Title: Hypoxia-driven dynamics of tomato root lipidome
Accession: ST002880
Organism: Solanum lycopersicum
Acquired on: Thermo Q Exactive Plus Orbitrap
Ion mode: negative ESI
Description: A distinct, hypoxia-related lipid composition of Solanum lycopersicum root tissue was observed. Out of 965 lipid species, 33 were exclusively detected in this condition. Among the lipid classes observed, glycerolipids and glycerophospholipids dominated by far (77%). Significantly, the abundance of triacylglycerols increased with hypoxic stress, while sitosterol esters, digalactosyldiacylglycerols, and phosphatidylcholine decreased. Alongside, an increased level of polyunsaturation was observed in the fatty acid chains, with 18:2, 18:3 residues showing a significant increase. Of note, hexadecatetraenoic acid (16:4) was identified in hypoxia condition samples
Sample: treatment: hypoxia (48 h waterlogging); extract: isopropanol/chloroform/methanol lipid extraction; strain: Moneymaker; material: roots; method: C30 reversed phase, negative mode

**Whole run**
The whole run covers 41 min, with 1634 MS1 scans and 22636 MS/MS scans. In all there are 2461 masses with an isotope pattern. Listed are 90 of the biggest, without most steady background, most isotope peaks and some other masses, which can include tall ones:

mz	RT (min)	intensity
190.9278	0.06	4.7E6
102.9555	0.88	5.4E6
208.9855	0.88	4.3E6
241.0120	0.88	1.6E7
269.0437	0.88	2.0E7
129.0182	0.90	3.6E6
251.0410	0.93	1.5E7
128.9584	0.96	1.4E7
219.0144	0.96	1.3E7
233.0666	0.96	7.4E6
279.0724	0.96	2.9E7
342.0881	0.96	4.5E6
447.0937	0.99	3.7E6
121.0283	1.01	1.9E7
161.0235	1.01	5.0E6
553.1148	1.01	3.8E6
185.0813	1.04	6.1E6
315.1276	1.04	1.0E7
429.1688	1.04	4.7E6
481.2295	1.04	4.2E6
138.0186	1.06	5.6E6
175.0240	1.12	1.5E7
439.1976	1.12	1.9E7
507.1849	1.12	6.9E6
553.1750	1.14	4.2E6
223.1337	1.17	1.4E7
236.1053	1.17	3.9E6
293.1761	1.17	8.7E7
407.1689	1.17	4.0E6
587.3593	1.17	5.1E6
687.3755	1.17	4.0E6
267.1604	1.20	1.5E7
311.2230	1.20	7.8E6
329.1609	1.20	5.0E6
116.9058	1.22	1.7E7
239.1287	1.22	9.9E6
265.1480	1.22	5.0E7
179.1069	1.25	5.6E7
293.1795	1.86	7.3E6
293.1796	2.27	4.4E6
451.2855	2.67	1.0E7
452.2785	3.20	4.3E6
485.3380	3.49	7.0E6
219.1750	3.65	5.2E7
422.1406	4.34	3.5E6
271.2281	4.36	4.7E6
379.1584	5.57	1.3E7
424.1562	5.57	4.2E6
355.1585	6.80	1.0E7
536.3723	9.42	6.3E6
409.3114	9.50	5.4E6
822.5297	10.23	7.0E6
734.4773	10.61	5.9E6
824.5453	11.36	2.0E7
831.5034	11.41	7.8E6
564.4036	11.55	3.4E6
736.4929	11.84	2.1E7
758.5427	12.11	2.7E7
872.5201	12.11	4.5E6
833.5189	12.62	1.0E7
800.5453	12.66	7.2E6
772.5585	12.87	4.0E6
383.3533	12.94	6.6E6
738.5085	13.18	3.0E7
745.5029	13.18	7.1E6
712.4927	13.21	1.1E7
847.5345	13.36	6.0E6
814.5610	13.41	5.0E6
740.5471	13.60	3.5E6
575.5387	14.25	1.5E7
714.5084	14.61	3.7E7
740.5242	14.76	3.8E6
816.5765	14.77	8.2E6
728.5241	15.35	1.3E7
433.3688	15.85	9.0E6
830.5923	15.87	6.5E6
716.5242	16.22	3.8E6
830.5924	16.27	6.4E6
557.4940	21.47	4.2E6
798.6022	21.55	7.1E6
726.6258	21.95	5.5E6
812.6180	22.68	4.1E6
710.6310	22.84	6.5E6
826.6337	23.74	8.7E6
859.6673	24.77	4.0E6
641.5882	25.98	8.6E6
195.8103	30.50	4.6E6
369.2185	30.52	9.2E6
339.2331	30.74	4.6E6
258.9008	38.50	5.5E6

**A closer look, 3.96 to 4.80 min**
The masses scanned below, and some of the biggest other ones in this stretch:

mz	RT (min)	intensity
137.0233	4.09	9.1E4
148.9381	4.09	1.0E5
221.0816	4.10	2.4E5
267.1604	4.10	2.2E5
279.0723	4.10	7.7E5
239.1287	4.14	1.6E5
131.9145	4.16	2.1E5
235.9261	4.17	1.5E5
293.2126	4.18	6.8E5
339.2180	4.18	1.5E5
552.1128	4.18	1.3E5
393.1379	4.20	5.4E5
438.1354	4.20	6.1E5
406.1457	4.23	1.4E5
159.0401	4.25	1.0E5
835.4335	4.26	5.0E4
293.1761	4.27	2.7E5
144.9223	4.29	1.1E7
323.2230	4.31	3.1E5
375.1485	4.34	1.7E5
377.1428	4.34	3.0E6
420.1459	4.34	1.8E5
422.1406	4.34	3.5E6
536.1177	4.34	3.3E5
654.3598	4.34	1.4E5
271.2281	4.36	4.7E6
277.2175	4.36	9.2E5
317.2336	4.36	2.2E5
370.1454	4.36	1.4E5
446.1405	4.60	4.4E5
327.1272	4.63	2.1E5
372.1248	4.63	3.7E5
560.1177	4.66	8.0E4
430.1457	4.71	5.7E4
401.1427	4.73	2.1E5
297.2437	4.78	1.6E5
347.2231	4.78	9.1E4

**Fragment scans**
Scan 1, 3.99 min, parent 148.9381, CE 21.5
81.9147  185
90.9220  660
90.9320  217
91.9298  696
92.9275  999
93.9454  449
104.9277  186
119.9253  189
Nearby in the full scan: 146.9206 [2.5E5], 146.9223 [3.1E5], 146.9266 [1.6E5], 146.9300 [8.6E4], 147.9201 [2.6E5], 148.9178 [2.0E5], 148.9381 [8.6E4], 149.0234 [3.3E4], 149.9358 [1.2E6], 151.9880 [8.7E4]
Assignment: Reads as inorganic or metal-containing ion. The spectrum may be mixed.

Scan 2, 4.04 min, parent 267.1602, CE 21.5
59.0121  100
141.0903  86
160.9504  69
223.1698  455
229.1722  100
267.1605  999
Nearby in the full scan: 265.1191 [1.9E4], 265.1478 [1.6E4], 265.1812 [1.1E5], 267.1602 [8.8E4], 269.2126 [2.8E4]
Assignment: The ion is C15H23O4-.
Assigned peaks: 223.1698 = C14H23O2- (loss of CO2) | 267.1605 = C15H23O4- (precursor)

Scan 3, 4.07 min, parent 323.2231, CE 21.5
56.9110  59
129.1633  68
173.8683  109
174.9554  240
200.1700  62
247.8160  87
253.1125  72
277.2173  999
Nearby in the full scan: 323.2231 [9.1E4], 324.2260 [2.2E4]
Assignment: The ion is C19H31O4-.
Assigned peaks: 277.2173 = C18H29O2- (loss of CH2O2)

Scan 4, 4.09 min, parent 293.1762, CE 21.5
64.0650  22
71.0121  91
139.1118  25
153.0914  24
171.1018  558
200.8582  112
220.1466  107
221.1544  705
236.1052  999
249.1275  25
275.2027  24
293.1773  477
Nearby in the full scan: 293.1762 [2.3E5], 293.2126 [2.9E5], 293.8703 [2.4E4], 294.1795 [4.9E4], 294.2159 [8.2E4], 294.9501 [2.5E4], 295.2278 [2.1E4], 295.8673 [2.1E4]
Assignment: Ion C17H25O4-, likely [M-H]- of C17H26O4; structure open.
Assigned peaks: 171.1018 = C9H15O3- | 220.1466 = C14H20O2-• | 221.1544 = C14H21O2- (loss of C3H4O2) | 236.1052 = C13H16O4-• | 293.1773 = C17H25O4- (precursor)
Chance of each structure for C17H26O4 [M-H]-: CC(C)(C)C1=CC(O)(CCC(=O)O)C=C(C(C)(C)C)C1=O (0.36) | CCOC(=O)C1=CC(O)(C(C)(C)C)C(=O)C(C(C)(C)C)=C1 (0.04) | (3,5-ditert-butyl-4-hydroxyphenyl) 3-hydroxypropanoate, CC(C)(C)c1cc(OC(=O)CCO)cc(C(C)(C)C)c1O (0.04) | none of these (0.56)

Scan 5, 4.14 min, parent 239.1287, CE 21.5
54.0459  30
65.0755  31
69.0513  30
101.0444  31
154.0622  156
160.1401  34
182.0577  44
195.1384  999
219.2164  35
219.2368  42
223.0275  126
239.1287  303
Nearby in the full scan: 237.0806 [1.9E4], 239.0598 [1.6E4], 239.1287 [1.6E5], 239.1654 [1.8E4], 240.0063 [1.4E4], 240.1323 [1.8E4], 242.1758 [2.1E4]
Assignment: Ion C13H19O4-, likely [M-H]- of C13H20O4; structure open. This scan alone may not settle the call.
Assigned peaks: 195.1384 = C12H19O2- (loss of CO2) | 239.1287 = C13H19O4- (precursor)

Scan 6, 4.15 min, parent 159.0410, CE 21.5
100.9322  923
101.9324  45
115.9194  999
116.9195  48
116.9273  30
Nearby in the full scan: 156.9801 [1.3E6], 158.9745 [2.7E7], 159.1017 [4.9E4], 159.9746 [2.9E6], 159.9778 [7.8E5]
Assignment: Reads as inorganic or metal-containing ion. The spectrum may be mixed.

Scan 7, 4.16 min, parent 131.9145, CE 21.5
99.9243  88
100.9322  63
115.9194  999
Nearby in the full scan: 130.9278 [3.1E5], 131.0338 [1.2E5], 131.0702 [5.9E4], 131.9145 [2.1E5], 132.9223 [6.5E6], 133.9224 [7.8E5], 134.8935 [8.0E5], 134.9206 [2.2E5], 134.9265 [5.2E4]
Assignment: Reads as inorganic or metal-containing ion. This scan alone may not settle the call.

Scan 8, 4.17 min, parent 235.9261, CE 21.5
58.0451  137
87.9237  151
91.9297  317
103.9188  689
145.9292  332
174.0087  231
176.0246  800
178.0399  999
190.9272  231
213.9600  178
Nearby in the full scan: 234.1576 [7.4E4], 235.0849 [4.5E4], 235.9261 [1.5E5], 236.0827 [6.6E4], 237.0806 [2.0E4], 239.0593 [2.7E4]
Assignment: Reads as inorganic or metal-containing ion.

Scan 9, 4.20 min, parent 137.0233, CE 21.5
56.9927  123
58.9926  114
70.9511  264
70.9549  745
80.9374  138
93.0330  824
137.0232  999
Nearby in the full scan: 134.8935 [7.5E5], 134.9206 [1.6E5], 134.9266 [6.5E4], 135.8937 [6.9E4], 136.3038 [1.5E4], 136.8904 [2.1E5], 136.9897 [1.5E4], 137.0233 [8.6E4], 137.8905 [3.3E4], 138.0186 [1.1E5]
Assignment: Reads as inorganic or metal-containing ion. This scan alone may not settle the call. The spectrum may be mixed.

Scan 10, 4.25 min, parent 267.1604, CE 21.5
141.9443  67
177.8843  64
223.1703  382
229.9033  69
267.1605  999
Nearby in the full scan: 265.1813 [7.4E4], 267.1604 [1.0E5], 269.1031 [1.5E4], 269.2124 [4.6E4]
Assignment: The ion is C15H23O4-.
Assigned peaks: 223.1703 = C14H23O2- (loss of CO2) | 267.1605 = C15H23O4- (precursor)

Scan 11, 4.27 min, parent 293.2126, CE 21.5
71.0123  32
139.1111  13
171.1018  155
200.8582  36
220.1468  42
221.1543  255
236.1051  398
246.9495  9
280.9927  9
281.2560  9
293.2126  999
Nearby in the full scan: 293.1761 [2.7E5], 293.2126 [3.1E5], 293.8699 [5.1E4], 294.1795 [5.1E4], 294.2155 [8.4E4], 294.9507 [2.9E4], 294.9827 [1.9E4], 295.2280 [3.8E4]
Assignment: Ion formula probably C18H29O3-. This spectrum alone may not be enough to confirm it. The spectrum may be mixed.
Assigned peaks: 171.1018 = C9H15O3- | 220.1468 = C14H20O2-• | 221.1543 = C14H21O2- (loss of C4H8O) | 293.2126 = C18H29O3- (precursor)

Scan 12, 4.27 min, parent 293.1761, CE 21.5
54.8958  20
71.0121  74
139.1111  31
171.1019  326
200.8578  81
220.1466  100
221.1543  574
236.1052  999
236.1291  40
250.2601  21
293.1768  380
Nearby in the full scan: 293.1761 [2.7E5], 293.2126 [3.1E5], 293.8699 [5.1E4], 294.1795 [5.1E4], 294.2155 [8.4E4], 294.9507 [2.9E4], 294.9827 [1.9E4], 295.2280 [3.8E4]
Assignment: Ion C17H25O4-, likely [M-H]- of C17H26O4; structure open.
Assigned peaks: 171.1019 = C9H15O3- | 220.1466 = C14H20O2-• | 221.1543 = C14H21O2- (loss of C3H4O2) | 236.1052 = C13H16O4-• | 293.1768 = C17H25O4- (precursor)
Chance of each structure for C17H26O4 [M-H]-: CC(C)(C)C1=CC(O)(CCC(=O)O)C=C(C(C)(C)C)C1=O (0.36) | CCOC(=O)C1=CC(O)(C(C)(C)C)C(=O)C(C(C)(C)C)=C1 (0.04) | (3,5-ditert-butyl-4-hydroxyphenyl) 3-hydroxypropanoate, CC(C)(C)c1cc(OC(=O)CCO)cc(C(C)(C)C)c1O (0.04) | none of these (0.56)

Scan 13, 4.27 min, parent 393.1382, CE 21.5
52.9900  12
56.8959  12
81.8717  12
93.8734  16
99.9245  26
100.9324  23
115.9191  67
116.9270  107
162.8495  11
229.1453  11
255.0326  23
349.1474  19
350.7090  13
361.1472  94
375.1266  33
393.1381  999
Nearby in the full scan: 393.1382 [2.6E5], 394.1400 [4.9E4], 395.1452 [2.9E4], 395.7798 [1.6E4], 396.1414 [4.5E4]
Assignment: Losses from the precursor: H2O to 375.1266, CO2 to 349.1474. No formula scored well. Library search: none.

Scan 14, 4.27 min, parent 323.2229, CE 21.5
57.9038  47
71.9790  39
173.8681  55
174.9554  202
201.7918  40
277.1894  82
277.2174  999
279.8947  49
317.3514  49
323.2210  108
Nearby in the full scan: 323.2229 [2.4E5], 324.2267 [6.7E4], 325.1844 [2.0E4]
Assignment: The ion is C19H31O4-.
Assigned peaks: 277.2174 = C18H29O2- (loss of CH2O2) | 323.2210 = C19H31O4- (precursor)

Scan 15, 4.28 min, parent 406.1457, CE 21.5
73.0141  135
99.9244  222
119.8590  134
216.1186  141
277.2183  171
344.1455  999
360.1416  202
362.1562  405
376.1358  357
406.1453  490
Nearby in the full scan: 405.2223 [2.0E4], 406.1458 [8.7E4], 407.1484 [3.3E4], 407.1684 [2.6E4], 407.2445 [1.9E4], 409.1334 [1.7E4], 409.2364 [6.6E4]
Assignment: Losses from the precursor: CH2O to 376.1358, CO2 to 362.1562. No formula scored well. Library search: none.

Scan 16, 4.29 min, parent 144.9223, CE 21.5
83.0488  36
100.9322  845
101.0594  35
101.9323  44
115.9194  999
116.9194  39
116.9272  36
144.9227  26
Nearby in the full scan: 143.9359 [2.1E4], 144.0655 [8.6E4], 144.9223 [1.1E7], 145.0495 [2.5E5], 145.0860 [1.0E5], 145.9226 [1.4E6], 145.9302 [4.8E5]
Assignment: Reads as inorganic or metal-containing ion.

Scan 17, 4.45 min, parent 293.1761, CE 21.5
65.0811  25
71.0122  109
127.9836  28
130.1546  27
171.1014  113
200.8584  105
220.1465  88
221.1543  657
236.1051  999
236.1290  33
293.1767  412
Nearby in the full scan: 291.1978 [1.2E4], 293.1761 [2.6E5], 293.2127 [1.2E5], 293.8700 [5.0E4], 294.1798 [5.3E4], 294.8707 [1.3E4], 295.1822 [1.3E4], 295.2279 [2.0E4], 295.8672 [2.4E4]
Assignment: Ion C17H25O4-, likely [M-H]- of C17H26O4; structure open.
Assigned peaks: 221.1543 = C14H21O2- (loss of C3H4O2) | 236.1051 = C13H16O4-• | 293.1767 = C17H25O4- (precursor)
Chance of each structure for C17H26O4 [M-H]-: CC(C)(C)C1=CC(O)(CCC(=O)O)C=C(C(C)(C)C)C1=O (0.36) | CCOC(=O)C1=CC(O)(C(C)(C)C)C(=O)C(C(C)(C)C)=C1 (0.04) | (3,5-ditert-butyl-4-hydroxyphenyl) 3-hydroxypropanoate, CC(C)(C)c1cc(OC(=O)CCO)cc(C(C)(C)C)c1O (0.04) | none of these (0.56)

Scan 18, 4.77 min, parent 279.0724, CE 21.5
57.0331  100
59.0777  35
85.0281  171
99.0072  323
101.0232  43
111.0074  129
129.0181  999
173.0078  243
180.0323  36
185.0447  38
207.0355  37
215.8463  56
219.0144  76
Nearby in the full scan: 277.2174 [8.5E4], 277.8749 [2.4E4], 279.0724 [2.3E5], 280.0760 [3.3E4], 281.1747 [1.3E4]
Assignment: The ion is C10H15O9-.

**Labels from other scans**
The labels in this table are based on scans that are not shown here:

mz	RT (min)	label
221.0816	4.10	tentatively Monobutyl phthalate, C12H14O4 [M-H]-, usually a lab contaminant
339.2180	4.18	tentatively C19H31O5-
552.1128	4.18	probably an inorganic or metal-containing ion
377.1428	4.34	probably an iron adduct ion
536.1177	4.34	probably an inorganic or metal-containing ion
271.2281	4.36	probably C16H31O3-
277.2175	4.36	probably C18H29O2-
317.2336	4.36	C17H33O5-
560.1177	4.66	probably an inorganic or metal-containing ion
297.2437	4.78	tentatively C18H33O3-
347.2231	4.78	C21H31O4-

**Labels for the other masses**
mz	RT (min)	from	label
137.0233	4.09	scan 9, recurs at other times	probably an inorganic or metal-containing ion (perhaps background, or a peak's tail)
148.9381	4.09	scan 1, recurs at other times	probably an inorganic or metal-containing ion (perhaps background, or a peak's tail)
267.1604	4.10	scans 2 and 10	C15H23O4-
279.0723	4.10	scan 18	probably C10H15O9-
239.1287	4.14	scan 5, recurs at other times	probably C13H20O4 [M-H]- (perhaps background, or a peak's tail)
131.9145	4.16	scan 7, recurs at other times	probably an inorganic or metal-containing ion (perhaps background, or a peak's tail)
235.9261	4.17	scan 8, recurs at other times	probably an inorganic or metal-containing ion (perhaps background, or a peak's tail)
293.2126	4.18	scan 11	tentatively C18H29O3- (the spectrum may be mixed)
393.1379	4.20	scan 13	no label
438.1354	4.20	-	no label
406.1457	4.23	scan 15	no label
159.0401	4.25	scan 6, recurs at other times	probably an inorganic or metal-containing ion (perhaps background, or a peak's tail)
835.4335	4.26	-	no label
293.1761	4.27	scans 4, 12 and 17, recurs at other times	probably C17H26O4 [M-H]- (perhaps background, or a peak's tail)
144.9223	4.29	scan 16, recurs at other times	probably an inorganic or metal-containing ion (perhaps background, or a peak's tail)
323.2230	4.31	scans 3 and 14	C19H31O4-
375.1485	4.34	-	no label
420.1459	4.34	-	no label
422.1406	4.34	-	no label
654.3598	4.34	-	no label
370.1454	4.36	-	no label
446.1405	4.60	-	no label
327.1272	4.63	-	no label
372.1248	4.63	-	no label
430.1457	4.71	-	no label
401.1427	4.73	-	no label